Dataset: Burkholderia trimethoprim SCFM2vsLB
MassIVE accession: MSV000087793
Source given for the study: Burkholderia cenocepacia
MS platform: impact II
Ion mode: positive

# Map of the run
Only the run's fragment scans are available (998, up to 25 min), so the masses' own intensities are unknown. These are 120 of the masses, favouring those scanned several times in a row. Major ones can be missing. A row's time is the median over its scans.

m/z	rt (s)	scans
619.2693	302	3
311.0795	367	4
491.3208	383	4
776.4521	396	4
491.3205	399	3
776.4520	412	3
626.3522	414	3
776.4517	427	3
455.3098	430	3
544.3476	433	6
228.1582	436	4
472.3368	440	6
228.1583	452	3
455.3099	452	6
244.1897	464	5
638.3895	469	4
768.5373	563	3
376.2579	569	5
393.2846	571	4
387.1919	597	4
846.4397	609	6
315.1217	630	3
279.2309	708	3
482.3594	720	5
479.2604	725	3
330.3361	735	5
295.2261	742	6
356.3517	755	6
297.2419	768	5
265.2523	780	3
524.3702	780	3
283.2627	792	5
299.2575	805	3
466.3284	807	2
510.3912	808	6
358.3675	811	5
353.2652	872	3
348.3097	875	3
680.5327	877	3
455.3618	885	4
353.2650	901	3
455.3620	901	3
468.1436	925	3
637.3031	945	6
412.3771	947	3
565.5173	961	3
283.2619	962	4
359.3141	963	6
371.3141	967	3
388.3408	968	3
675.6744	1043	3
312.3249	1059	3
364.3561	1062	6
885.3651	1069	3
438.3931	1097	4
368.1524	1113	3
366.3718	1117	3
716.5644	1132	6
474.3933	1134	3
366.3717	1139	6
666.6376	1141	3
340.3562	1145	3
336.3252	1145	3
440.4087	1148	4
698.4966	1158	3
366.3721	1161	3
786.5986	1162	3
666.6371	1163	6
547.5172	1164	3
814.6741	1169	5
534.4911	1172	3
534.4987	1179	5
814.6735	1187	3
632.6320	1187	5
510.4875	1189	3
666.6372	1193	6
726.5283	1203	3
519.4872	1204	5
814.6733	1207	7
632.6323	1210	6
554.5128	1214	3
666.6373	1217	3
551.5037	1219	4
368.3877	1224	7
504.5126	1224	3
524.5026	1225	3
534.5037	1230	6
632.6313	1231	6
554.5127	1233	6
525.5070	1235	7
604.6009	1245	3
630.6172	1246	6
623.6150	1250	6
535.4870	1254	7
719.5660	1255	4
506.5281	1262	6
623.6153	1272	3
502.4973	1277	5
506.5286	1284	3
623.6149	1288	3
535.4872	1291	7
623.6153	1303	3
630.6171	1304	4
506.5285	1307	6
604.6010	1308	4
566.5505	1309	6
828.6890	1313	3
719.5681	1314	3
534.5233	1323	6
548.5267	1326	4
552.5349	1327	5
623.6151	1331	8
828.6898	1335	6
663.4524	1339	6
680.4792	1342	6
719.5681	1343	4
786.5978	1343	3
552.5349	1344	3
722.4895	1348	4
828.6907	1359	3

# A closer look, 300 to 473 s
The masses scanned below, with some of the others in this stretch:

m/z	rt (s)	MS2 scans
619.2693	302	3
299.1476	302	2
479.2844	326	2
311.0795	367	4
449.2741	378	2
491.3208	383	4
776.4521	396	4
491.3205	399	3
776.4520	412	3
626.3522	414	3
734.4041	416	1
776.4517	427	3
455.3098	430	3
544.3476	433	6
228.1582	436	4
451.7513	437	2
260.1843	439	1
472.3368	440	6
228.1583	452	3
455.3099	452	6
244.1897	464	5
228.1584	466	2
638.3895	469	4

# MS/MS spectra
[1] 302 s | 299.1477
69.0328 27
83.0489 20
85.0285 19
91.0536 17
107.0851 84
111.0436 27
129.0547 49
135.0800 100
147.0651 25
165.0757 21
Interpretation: Likely formula C15H22O6 ([M+H]+, ion C15H23O6+).
Structure candidates for C15H22O6 [M+H]+, most likely first: 0.14 Cc1ccc(C2OCC(O)C(C(O)C(O)CO)O2)cc1C | 0.11 Cc1ccc(C2OC(CO)C(O)C(C(O)CO)O2)cc1C | 0.05 Cc1ccc(C2OCC(O)C(C(O)C(O)CO)O2)c(C)c1 | 0.70 not listed
Peak formulas, by exact mass: 69.0328 C4H5O+ | 83.0489 C5H7O+ | 85.0285 C4H5O2+ | 91.0536 C7H7+ | 107.0851 C8H11+ (loss of C7H12O6) | 111.0436 C6H7O2+ (loss of C9H16O4) | 129.0547 C6H9O3+ (loss of C9H14O3) | 135.0800 C9H11O+ (loss of C6H12O5) | 147.0651 C6H11O4+ (loss of C9H12O2) | 165.0757 C6H13O5+ (loss of C9H10O)

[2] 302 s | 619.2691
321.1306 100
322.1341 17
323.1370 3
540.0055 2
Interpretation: Elutes with scan 1, and the two masses fit one molecule, C15H22O6, as [M+H]+ there and [2M+Na]+ here. The ion is then C30H44NaO12+.
Peak formulas, by exact mass: 321.1306 C15H22NaO6+

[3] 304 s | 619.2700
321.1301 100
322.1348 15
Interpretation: Appears at about the same time as scan 1, and together they fit one molecule, C15H22O6, as [M+H]+ there and [2M+Na]+ here. So this ion is probably C30H44NaO12+.
Peak formulas, by exact mass: 321.1301 C15H22NaO6+

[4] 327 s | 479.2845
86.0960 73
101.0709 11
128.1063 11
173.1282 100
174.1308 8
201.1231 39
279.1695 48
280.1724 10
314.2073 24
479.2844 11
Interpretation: Likely formula C24H38N4O6 ([M+H]+, ion C24H39N4O6+).
Structure candidates for C24H38N4O6 [M+H]+, most likely first: 0.14 CCC(C)C(NC(=O)C(NC(=O)C(N)C(C)O)C(C)C)C(=O)NC(Cc1ccccc1)C(=O)O (in silico) | 0.05 CC(C)CC(NC(=O)C(NC(=O)C(N)C(C)O)C(C)C)C(=O)NC(Cc1ccccc1)C(=O)O (in silico) | 0.81 not listed
Peak formulas, by exact mass: 86.0960 C5H12N+ | 101.0709 C4H9N2O+ | 128.1063 C7H14NO+ | 173.1282 C8H17N2O2+ | 201.1231 C9H17N2O3+ | 279.1695 C15H23N2O3+ | 314.2073 C15H28N3O4+ (loss of C9H11NO2) | 479.2844 precursor

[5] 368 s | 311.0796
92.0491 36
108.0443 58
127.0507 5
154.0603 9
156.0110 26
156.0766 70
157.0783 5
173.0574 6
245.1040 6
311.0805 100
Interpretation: Likely Sulfadimethoxine, COc1cc(NS(=O)(=O)c2ccc(N)cc2)nc(OC)n1 (C12H14N4O4S, [M+H]+). Class: Benzene and substituted derivatives.
Structure candidates for C12H14N4O4S [M+H]+, most likely first: 0.78 Sulfadimethoxine, COc1cc(NS(=O)(=O)c2ccc(N)cc2)nc(OC)n1 | 0.09 sulphamoprine, COc1cc(OC)nc(NS(=O)(=O)c2ccc(N)cc2)n1 | 0.05 Sulfadoxine, COc1ncnc(NS(=O)(=O)c2ccc(N)cc2)c1OC | 0.08 not listed
Peak formulas, by exact mass: 92.0491 C6H6N+ | 108.0443 C6H6NO+ | 127.0507 C5H7N2O2+ (loss of C7H8N2O2S) | 154.0603 C6H8N3O2+ (loss of C6H7NO2S) | 156.0110 C6H6NO2S+ (loss of C6H9N3O2) | 156.0766 C6H10N3O2+ (loss of C6H5NO2S) | 245.1040 C12H13N4O2+ (loss of H2O2S) | 311.0805 precursor

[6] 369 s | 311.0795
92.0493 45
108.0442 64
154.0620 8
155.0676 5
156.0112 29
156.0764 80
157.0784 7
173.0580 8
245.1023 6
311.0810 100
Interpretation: Likely Sulfadimethoxine, COc1cc(NS(=O)(=O)c2ccc(N)cc2)nc(OC)n1 (C12H14N4O4S, [M+H]+).
Structure candidates for C12H14N4O4S [M+H]+, most likely first: 0.78 Sulfadimethoxine, COc1cc(NS(=O)(=O)c2ccc(N)cc2)nc(OC)n1 | 0.09 sulphamoprine, COc1cc(OC)nc(NS(=O)(=O)c2ccc(N)cc2)n1 | 0.05 Sulfadoxine, COc1ncnc(NS(=O)(=O)c2ccc(N)cc2)c1OC | 0.08 not listed
Peak formulas, by exact mass: 92.0493 C6H6N+ | 108.0442 C6H6NO+ | 154.0620 C8H10O3+• | 156.0112 C6H6NO2S+ (loss of C6H9N3O2) | 156.0764 C6H10N3O2+ (loss of C6H5NO2S) | 245.1023 C12H13N4O2+ (loss of H2O2S) | 311.0810 precursor

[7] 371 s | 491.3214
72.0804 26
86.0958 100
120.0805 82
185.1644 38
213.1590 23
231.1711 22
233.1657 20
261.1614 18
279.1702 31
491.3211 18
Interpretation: [M+H]+ of C26H42N4O5; a weak lead is CC(C)CC(N)C(=O)NC(CC(C)C)C(=O)NC(C(=O)NC(Cc1ccccc1)C(=O)O)C(C)C or something close to it. Class: Polypeptides.
Peak formulas, by exact mass: 72.0804 C4H10N+ | 86.0958 C5H12N+ | 120.0805 C8H10N+ | 185.1644 C10H21N2O+ | 213.1590 C11H21N2O2+ | 279.1702 C15H23N2O3+ | 491.3211 precursor

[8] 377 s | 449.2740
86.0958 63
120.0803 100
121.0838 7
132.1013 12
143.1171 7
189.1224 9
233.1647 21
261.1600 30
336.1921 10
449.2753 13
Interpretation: Likely formula C23H36N4O5 ([M+H]+, ion C23H37N4O5+). Class: Polypeptides.
Peak formulas, by exact mass: 86.0958 C5H12N+ | 120.0803 C8H10N+ | 132.1013 C6H14NO2+ | 143.1171 C7H15N2O+ | 189.1224 C8H17N2O3+ | 233.1647 C14H21N2O+ | 261.1600 C15H21N2O2+ (loss of C8H16N2O3) | 336.1921 C17H26N3O4+ (loss of C6H11NO) | 449.2753 precursor

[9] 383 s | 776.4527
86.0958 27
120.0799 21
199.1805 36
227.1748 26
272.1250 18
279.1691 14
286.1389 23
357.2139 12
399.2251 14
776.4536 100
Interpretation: Ion formula probably C38H62N7O10+.
Peak formulas, by exact mass: 86.0958 C5H12N+ | 120.0799 C8H10N+ | 199.1805 C11H23N2O+ | 227.1748 C12H23N2O2+ | 279.1691 C15H23N2O3+ | 286.1389 C12H20N3O5+ | 776.4536 precursor

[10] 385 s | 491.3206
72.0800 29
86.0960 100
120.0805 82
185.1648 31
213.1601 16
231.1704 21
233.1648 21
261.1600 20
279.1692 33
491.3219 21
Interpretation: [M+H]+ of C26H42N4O5; a weak lead is CC(C)CC(N)C(=O)NC(CC(C)C)C(=O)NC(C(=O)NC(Cc1ccccc1)C(=O)O)C(C)C or something close to it.
Peak formulas, by exact mass: 72.0800 C4H10N+ | 86.0960 C5H12N+ | 120.0805 C8H10N+ | 185.1648 C10H21N2O+ | 213.1601 C11H21N2O2+ | 231.1704 C11H23N2O3+ | 233.1648 C14H21N2O+ | 261.1600 C15H21N2O2+ | 279.1692 C15H23N2O3+ | 491.3219 precursor

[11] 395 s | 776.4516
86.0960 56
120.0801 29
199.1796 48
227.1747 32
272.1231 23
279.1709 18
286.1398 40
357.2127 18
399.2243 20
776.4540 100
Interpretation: Ion formula probably C38H62N7O10+.
Peak formulas, by exact mass: 86.0960 C5H12N+ | 120.0801 C8H10N+ | 199.1796 C11H23N2O+ | 227.1747 C12H23N2O2+ | 272.1231 C11H18N3O5+ | 279.1709 C15H23N2O3+ | 776.4540 precursor

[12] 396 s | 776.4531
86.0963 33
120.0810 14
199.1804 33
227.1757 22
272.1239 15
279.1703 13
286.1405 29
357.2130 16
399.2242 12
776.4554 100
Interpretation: Ion formula probably C38H62N7O10+.
Peak formulas, by exact mass: 86.0963 C5H12N+ | 120.0810 C8H10N+ | 199.1804 C11H23N2O+ | 227.1757 C12H23N2O2+ | 279.1703 C15H23N2O3+ | 399.2242 C18H31N4O6+ | 776.4554 precursor

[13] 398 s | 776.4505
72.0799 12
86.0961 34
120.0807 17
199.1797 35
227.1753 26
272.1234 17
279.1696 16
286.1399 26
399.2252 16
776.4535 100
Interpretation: Ion formula probably C38H62N7O10+.
Peak formulas, by exact mass: 72.0799 C4H10N+ | 86.0961 C5H12N+ | 120.0807 C8H10N+ | 199.1797 C11H23N2O+ | 227.1753 C12H23N2O2+ | 272.1234 C11H18N3O5+ | 279.1696 C15H23N2O3+ | 776.4535 precursor

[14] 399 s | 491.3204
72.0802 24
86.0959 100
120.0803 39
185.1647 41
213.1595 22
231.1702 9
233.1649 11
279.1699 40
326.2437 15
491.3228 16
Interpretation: [M+H]+ of C26H42N4O5; a weak lead is CC(C)CC(N)C(=O)NC(CC(C)C)C(=O)NC(C(=O)NC(Cc1ccccc1)C(=O)O)C(C)C or something close to it.
Peak formulas, by exact mass: 72.0802 C4H10N+ | 86.0959 C5H12N+ | 120.0803 C8H10N+ | 185.1647 C10H21N2O+ | 213.1595 C11H21N2O2+ | 231.1702 C11H23N2O3+ | 233.1649 C14H21N2O+ | 279.1699 C15H23N2O3+ | 326.2437 C17H32N3O3+ (loss of C9H11NO2) | 491.3228 precursor

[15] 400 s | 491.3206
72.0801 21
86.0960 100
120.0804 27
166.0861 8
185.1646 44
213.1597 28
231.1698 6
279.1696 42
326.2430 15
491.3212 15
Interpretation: [M+H]+ of C26H42N4O5; a weak lead is CC(C)CC(N)C(=O)NC(CC(C)C)C(=O)NC(C(=O)NC(Cc1ccccc1)C(=O)O)C(C)C or something close to it.
Peak formulas, by exact mass: 72.0801 C4H10N+ | 86.0960 C5H12N+ | 120.0804 C8H10N+ | 166.0861 C9H12NO2+ | 185.1646 C10H21N2O+ | 213.1597 C11H21N2O2+ | 231.1698 C11H23N2O3+ | 279.1696 C15H23N2O3+ | 326.2430 C17H32N3O3+ (loss of C9H11NO2) | 491.3212 precursor

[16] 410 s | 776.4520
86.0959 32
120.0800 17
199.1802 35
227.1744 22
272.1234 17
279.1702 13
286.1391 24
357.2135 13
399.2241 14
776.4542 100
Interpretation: Ion formula probably C38H62N7O10+.
Peak formulas, by exact mass: 86.0959 C5H12N+ | 120.0800 C8H10N+ | 199.1802 C11H23N2O+ | 227.1744 C12H23N2O2+ | 272.1234 C11H18N3O5+ | 279.1702 C15H23N2O3+ | 357.2135 C16H29N4O5+ | 399.2241 C18H31N4O6+ | 776.4542 precursor

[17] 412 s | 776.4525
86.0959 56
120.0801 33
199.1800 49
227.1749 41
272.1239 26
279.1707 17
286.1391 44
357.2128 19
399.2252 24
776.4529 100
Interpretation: Likely formula C38H61N7O10 ([M+H]+, ion C38H62N7O10+).
Peak formulas, by exact mass: 86.0959 C5H12N+ | 120.0801 C8H10N+ | 199.1800 C11H23N2O+ | 227.1749 C12H23N2O2+ | 279.1707 C15H23N2O3+ | 776.4529 precursor

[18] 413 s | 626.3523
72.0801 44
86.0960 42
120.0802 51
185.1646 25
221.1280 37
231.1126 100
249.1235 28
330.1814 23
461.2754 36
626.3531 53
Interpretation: Likely formula C33H47N5O7 ([M+H]+, ion C33H48N5O7+). Class: Carboxylic acids and derivatives.
Structure candidates for C33H47N5O7 [M+H]+, most likely first: 0.11 CC(C)CC(NC(=O)C(NC(=O)C(NC(=O)C(N)Cc1ccccc1)C(C)O)C(C)C)C(=O)NC(Cc1ccccc1)C(=O)O (in silico) | 0.04 CCC(C)C(NC(=O)C(NC(=O)C(NC(=O)C(N)Cc1ccccc1)C(C)O)C(C)C)C(=O)NC(Cc1ccccc1)C(=O)O (in silico) | 0.85 not listed
Peak formulas, by exact mass: 72.0801 C4H10N+ | 86.0960 C5H12N+ | 120.0802 C8H10N+ | 185.1646 C10H21N2O+ | 221.1280 C12H17N2O2+ | 231.1126 C13H15N2O2+ | 249.1235 C13H17N2O3+ | 330.1814 C18H24N3O3+ | 461.2754 C24H37N4O5+ (loss of C9H11NO2) | 626.3531 precursor

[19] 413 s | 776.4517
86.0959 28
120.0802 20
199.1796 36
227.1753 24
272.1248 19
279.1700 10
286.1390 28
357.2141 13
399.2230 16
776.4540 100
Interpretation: Ion formula probably C38H62N7O10+.
Peak formulas, by exact mass: 86.0959 C5H12N+ | 120.0802 C8H10N+ | 199.1796 C11H23N2O+ | 227.1753 C12H23N2O2+ | 279.1700 C15H23N2O3+ | 286.1390 C12H20N3O5+ | 776.4540 precursor

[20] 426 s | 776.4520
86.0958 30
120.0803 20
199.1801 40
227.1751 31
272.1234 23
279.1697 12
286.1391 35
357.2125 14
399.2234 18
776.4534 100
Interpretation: Likely formula C38H61N7O10 ([M+H]+, ion C38H62N7O10+).
Peak formulas, by exact mass: 86.0958 C5H12N+ | 120.0803 C8H10N+ | 199.1801 C11H23N2O+ | 227.1751 C12H23N2O2+ | 272.1234 C11H18N3O5+ | 279.1697 C15H23N2O3+ | 776.4534 precursor

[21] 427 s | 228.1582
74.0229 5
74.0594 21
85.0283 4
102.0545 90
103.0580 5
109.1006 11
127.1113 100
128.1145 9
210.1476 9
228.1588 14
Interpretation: Level 2: C8-homoserine lactone | C12H21NO3 | [M+H]+ | CCCCCCCC(=O)NC1CCOC1=O Regioisomers cannot be ruled out by MS2.
Peak formulas, by exact mass: 102.0545 C4H8NO2+ (loss of C8H14O) | 109.1006 C8H13+ (loss of C4H9NO3) | 127.1113 C8H15O+ (loss of C4H7NO2) | 210.1476 C12H20NO2+ (loss of H2O) | 228.1588 precursor

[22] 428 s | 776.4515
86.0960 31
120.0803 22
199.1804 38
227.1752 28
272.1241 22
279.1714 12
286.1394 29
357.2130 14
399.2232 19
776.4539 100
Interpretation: Likely formula C38H61N7O10 ([M+H]+, ion C38H62N7O10+).
Peak formulas, by exact mass: 86.0960 C5H12N+ | 120.0803 C8H10N+ | 199.1804 C11H23N2O+ | 227.1752 C12H23N2O2+ | 279.1714 C18H21N3+• | 776.4539 precursor

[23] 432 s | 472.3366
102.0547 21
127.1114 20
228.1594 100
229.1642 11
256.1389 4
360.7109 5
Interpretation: Appears at about the same time as scan 21, and the two masses fit one molecule, C12H21NO3, as [M+H]+ there and [2M+NH4]+ here. Tentatively C8-homoserine lactone, CCCCCCCC(=O)NC1CCOC1=O (C12H21NO3, [2M+NH4]+). Another ion of the same compound would help confirm this.
Peak formulas, by exact mass: 102.0547 C4H8NO2+ | 127.1114 C8H15O+ | 228.1594 C12H22NO3+

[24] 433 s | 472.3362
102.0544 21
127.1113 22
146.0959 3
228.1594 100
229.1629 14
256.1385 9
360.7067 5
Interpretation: Appears at about the same time as scan 21, and the two masses fit one molecule, C12H21NO3, as [M+H]+ there and [2M+NH4]+ here. Tentatively C8-homoserine lactone, CCCCCCCC(=O)NC1CCOC1=O (C12H21NO3, [2M+NH4]+). Another ion of the same compound would help confirm this.
Peak formulas, by exact mass: 102.0544 C4H8NO2+ | 127.1113 C8H15O+ | 228.1594 C12H22NO3+

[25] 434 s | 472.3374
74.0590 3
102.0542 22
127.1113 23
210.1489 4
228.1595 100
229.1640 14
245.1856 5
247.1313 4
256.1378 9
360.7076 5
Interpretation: Comes out with scan 21, and the two masses fit one molecule, C12H21NO3, as [M+H]+ there and [2M+NH4]+ here. Tentatively C8-homoserine lactone, CCCCCCCC(=O)NC1CCOC1=O (C12H21NO3, [2M+NH4]+). Class: Carboxylic acids and derivatives. Another ion of the same compound would help confirm this.
Peak formulas, by exact mass: 102.0542 C4H8NO2+ | 127.1113 C8H15O+ | 210.1489 C12H20NO2+ | 228.1595 C12H22NO3+ | 245.1856 C12H25N2O3+

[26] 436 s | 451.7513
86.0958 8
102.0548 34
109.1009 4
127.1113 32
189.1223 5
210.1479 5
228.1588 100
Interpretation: By mass alone: 102.0548 C4H8NO2+, 86.0958 C5H12N+. No formula scored well. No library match.

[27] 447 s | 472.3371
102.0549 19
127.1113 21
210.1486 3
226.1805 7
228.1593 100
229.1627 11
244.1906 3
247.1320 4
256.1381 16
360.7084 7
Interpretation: This mass peaks at the same time as that of scan 21, and the two masses fit one molecule, C12H21NO3, as [M+H]+ there and [2M+NH4]+ here. Tentatively C8-homoserine lactone, CCCCCCCC(=O)NC1CCOC1=O (C12H21NO3, [2M+NH4]+). Another ion of the same compound would help confirm this.
Peak formulas, by exact mass: 102.0549 C4H8NO2+ | 127.1113 C8H15O+ | 226.1805 C13H24NO2+ | 228.1593 C12H22NO3+

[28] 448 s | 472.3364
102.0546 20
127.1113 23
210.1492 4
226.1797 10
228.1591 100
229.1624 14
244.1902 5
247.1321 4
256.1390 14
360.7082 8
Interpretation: This mass peaks at the same time as that of scan 21, and the two masses fit one molecule, C12H21NO3, as [M+H]+ there and [2M+NH4]+ here. Tentatively C8-homoserine lactone, CCCCCCCC(=O)NC1CCOC1=O (C12H21NO3, [2M+NH4]+). Class: Carboxylic acids and derivatives. Another ion of the same compound would help confirm this.
Peak formulas, by exact mass: 102.0546 C4H8NO2+ | 127.1113 C8H15O+ | 226.1797 C13H24NO2+ | 228.1591 C12H22NO3+ | 244.1902 C13H26NO3+ | 247.1321 C15H19O3+

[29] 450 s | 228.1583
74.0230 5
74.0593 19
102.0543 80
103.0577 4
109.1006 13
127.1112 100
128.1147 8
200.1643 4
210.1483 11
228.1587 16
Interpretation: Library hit: C8-homoserine lactone; C12H21NO3; [M+H]+; CCCCCCCC(=O)NC1CCOC1=O. A positional isomer or stereoisomer could give the same spectrum.
Peak formulas, by exact mass: 102.0543 C4H8NO2+ (loss of C8H14O) | 109.1006 C8H13+ (loss of C4H9NO3) | 127.1112 C8H15O+ (loss of C4H7NO2) | 200.1643 C11H22NO2+ (loss of CO) | 210.1483 C12H20NO2+ (loss of H2O) | 228.1587 precursor

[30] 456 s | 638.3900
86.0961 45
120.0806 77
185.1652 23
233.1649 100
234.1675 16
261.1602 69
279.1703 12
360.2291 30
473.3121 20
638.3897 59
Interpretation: Likely formula C35H51N5O6 ([M+H]+, ion C35H52N5O6+).
Structure candidates for C35H51N5O6 [M+H]+, most likely first: 0.04 CC(C)CC(NC(=O)C(N)Cc1ccccc1)C(=O)NC(C(=O)NC(CC(C)C)C(=O)NC(Cc1ccccc1)C(=O)O)C(C)C (in silico) | 0.04 CCC(C)C(NC(=O)C(N)Cc1ccccc1)C(=O)NC(C(=O)NC(CC(C)C)C(=O)NC(Cc1ccccc1)C(=O)O)C(C)C (in silico) | 0.03 CCC(C)C(NC(=O)C(N)Cc1ccccc1)C(=O)NC(C(=O)NC(C(=O)NC(Cc1ccccc1)C(=O)O)C(C)CC)C(C)C (in silico) | 0.89 not listed
Peak formulas, by exact mass: 86.0961 C5H12N+ | 120.0806 C8H10N+ | 185.1652 C10H21N2O+ | 233.1649 C14H21N2O+ | 261.1602 C15H21N2O2+ | 279.1703 C15H23N2O3+ | 473.3121 C26H41N4O4+ (loss of C9H11NO2) | 638.3897 precursor

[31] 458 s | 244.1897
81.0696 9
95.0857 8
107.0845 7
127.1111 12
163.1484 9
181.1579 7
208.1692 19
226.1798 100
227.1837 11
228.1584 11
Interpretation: Likely formula C13H25NO3 ([M+H]+, ion C13H26NO3+).
Structure candidates for C13H25NO3 [M+H]+, most likely first: 0.21 13-amino-13-oxotridecanoic acid, NC(=O)CCCCCCCCCCCC(=O)O (in silico) | 0.79 not listed
Peak formulas, by exact mass: 81.0696 C6H9+ (loss of C7H17NO3) | 95.0857 C7H11+ (loss of C6H15NO3) | 107.0845 C8H11+ | 127.1111 C8H15O+ (loss of C5H11NO2) | 163.1484 C12H19+ | 181.1579 C12H21O+ (loss of CH5NO2) | 208.1692 C13H22NO+ (loss of 2 H2O) | 226.1798 C13H24NO2+ (loss of H2O) | 228.1584 C12H22NO3+ (loss of CH4)

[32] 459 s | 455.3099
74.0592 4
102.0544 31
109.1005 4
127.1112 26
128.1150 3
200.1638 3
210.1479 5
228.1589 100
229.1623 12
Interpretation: Appears at about the same time as scan 29, and the two masses fit one molecule, C12H21NO3, as [M+H]+ there and [2M+H]+ here. That would make the ion C24H43N2O6+.
Peak formulas, by exact mass: 102.0544 C4H8NO2+ | 127.1112 C8H15O+ | 210.1479 C12H20NO2+ | 228.1589 C12H22NO3+

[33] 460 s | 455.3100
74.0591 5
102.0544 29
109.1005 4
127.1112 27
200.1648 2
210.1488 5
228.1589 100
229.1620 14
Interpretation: Elutes with scan 29, and together they fit one molecule, C12H21NO3, as [M+H]+ there and [2M+H]+ here. That would make the ion C24H43N2O6+.
Peak formulas, by exact mass: 74.0591 C3H8NO+ | 102.0544 C4H8NO2+ | 109.1005 C8H13+ | 127.1112 C8H15O+ | 210.1488 C12H20NO2+ | 228.1589 C12H22NO3+

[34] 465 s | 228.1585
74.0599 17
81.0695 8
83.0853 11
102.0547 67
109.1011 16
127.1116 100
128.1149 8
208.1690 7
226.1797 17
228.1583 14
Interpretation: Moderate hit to C8-homoserine lactone, CCCCCCCC(=O)NC1CCOC1=O; C12H21NO3 as [M+H]+. The formula is firmer than the structure.
Peak formulas, by exact mass: 81.0695 C6H9+ (loss of C6H13NO3) | 83.0853 C6H11+ (loss of C6H11NO3) | 102.0547 C4H8NO2+ (loss of C8H14O) | 109.1011 C8H13+ (loss of C4H9NO3) | 127.1116 C8H15O+ (loss of C4H7NO2) | 228.1583 precursor

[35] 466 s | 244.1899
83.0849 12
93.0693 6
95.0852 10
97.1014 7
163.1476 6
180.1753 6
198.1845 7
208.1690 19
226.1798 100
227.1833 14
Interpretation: Likely formula C13H25NO3 ([M+H]+, ion C13H26NO3+). Class: Fatty Acyls.
Structure candidates for C13H25NO3 [M+H]+, most likely first: 0.21 13-amino-13-oxotridecanoic acid, NC(=O)CCCCCCCCCCCC(=O)O (in silico) | 0.79 not listed
Peak formulas, by exact mass: 83.0849 C6H11+ (loss of C7H15NO3) | 93.0693 C7H9+ | 95.0852 C7H11+ (loss of C6H15NO3) | 97.1014 C7H13+ (loss of C6H13NO3) | 163.1476 C12H19+ | 180.1753 C12H22N+ (loss of CH2O2 + H2O) | 198.1845 C12H24NO+ (loss of CH2O2) | 208.1690 C13H22NO+ (loss of 2 H2O) | 226.1798 C13H24NO2+ (loss of H2O)

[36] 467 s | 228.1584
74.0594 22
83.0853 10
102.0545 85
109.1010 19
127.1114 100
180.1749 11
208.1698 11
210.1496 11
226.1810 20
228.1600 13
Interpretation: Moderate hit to C8-homoserine lactone, CCCCCCCC(=O)NC1CCOC1=O; C12H21NO3 as [M+H]+. The formula is firmer than the structure.
Peak formulas, by exact mass: 83.0853 C6H11+ (loss of C6H11NO3) | 102.0545 C4H8NO2+ (loss of C8H14O) | 109.1010 C8H13+ (loss of C4H9NO3) | 127.1114 C8H15O+ (loss of C4H7NO2) | 228.1600 precursor

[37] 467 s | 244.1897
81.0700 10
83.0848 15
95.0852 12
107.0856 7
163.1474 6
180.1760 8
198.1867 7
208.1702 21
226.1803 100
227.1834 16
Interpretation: Likely formula C13H25NO3 ([M+H]+, ion C13H26NO3+).
Structure candidates for C13H25NO3 [M+H]+, most likely first: 0.21 13-amino-13-oxotridecanoic acid, NC(=O)CCCCCCCCCCCC(=O)O (in silico) | 0.79 not listed
Peak formulas, by exact mass: 81.0700 C6H9+ (loss of C7H17NO3) | 83.0848 C6H11+ (loss of C7H15NO3) | 95.0852 C7H11+ (loss of C6H15NO3) | 107.0856 C8H11+ | 163.1474 C12H19+ | 208.1702 C13H22NO+ (loss of 2 H2O) | 226.1803 C13H24NO2+ (loss of H2O)

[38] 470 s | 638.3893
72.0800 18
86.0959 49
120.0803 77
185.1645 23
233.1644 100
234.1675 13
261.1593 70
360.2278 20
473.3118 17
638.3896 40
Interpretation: Likely formula C35H51N5O6 ([M+H]+, ion C35H52N5O6+).
Structure candidates for C35H51N5O6 [M+H]+, most likely first: 0.04 CC(C)CC(NC(=O)C(N)Cc1ccccc1)C(=O)NC(C(=O)NC(CC(C)C)C(=O)NC(Cc1ccccc1)C(=O)O)C(C)C (in silico) | 0.04 CCC(C)C(NC(=O)C(N)Cc1ccccc1)C(=O)NC(C(=O)NC(CC(C)C)C(=O)NC(Cc1ccccc1)C(=O)O)C(C)C (in silico) | 0.03 CCC(C)C(NC(=O)C(N)Cc1ccccc1)C(=O)NC(C(=O)NC(C(=O)NC(Cc1ccccc1)C(=O)O)C(C)CC)C(C)C (in silico) | 0.89 not listed
Peak formulas, by exact mass: 72.0800 C4H10N+ | 86.0959 C5H12N+ | 120.0803 C8H10N+ | 185.1645 C10H21N2O+ | 233.1644 C14H21N2O+ | 261.1593 C15H21N2O2+ | 360.2278 C20H30N3O3+ | 473.3118 C26H41N4O4+ (loss of C9H11NO2) | 638.3896 precursor

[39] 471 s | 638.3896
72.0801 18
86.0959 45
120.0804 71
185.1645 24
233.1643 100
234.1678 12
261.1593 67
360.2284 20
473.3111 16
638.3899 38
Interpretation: Likely formula C35H51N5O6 ([M+H]+, ion C35H52N5O6+). Class: Carboxylic acids and derivatives.
Structure candidates for C35H51N5O6 [M+H]+, most likely first: 0.04 CC(C)CC(NC(=O)C(N)Cc1ccccc1)C(=O)NC(C(=O)NC(CC(C)C)C(=O)NC(Cc1ccccc1)C(=O)O)C(C)C (in silico) | 0.04 CCC(C)C(NC(=O)C(N)Cc1ccccc1)C(=O)NC(C(=O)NC(CC(C)C)C(=O)NC(Cc1ccccc1)C(=O)O)C(C)C (in silico) | 0.03 CCC(C)C(NC(=O)C(N)Cc1ccccc1)C(=O)NC(C(=O)NC(C(=O)NC(Cc1ccccc1)C(=O)O)C(C)CC)C(C)C (in silico) | 0.89 not listed
Peak formulas, by exact mass: 72.0801 C4H10N+ | 86.0959 C5H12N+ | 120.0804 C8H10N+ | 185.1645 C10H21N2O+ | 233.1643 C14H21N2O+ | 261.1593 C15H21N2O2+ | 360.2284 C20H30N3O3+ | 473.3111 C26H41N4O4+ (loss of C9H11NO2) | 638.3899 precursor

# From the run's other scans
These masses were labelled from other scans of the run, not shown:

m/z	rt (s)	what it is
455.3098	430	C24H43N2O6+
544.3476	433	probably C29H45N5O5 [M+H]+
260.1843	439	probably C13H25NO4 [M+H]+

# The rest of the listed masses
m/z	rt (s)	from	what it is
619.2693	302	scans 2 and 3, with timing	probably [2M+Na]+ of the molecule that gives 299.1476 (C15H22O6)
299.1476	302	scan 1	probably C15H22O6 [M+H]+
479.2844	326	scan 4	probably C24H38N4O6 [M+H]+
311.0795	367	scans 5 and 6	likely Sulfadimethoxine, C12H14N4O4S [M+H]+, often an added standard
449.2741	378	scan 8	probably C23H36N4O5 [M+H]+
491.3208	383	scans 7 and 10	tentatively CC(C)CC(N)C(=O)NC(CC(C)C)C(=O)NC(C(=O)NC(Cc1ccccc1)C(=O)O)C(C)C or an isomer, C26H42N4O5 [M+H]+
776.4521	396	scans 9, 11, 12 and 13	tentatively C38H62N7O10+
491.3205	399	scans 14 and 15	tentatively CC(C)CC(N)C(=O)NC(CC(C)C)C(=O)NC(C(=O)NC(Cc1ccccc1)C(=O)O)C(C)C or an isomer, C26H42N4O5 [M+H]+
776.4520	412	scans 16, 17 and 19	probably C38H61N7O10 [M+H]+
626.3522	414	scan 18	probably C33H47N5O7 [M+H]+
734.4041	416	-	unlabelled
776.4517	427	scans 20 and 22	probably C38H61N7O10 [M+H]+
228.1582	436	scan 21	putatively C8-homoserine lactone, C12H21NO3 [M+H]+
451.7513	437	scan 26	unlabelled
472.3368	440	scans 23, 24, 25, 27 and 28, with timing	probably [2M+NH4]+ of the molecule that gives 228.1582 (putatively C8-homoserine lactone)
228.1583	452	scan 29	putatively C8-homoserine lactone, C12H21NO3 [M+H]+
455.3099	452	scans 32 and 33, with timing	probably [2M+H]+ of the molecule that gives 228.1583 (putatively C8-homoserine lactone)
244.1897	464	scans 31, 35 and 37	probably C13H25NO3 [M+H]+
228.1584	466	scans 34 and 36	tentatively C8-homoserine lactone or an isomer, C12H21NO3 [M+H]+
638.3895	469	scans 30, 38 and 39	probably C35H51N5O6 [M+H]+

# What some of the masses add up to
- At 302 s, 2 masses probably come from one molecule, C15H22O6: 299.1476 [M+H]+ and 619.2693 [2M+Na]+.
- At 436 s, 2 masses probably come from one molecule, putatively C8-homoserine lactone (C12H21NO3): 228.1582 [M+H]+ and 472.3368 [2M+NH4]+.
- At 452 s, 2 masses probably come from one molecule, putatively C8-homoserine lactone (C12H21NO3): 228.1583 [M+H]+ and 455.3099 [2M+H]+.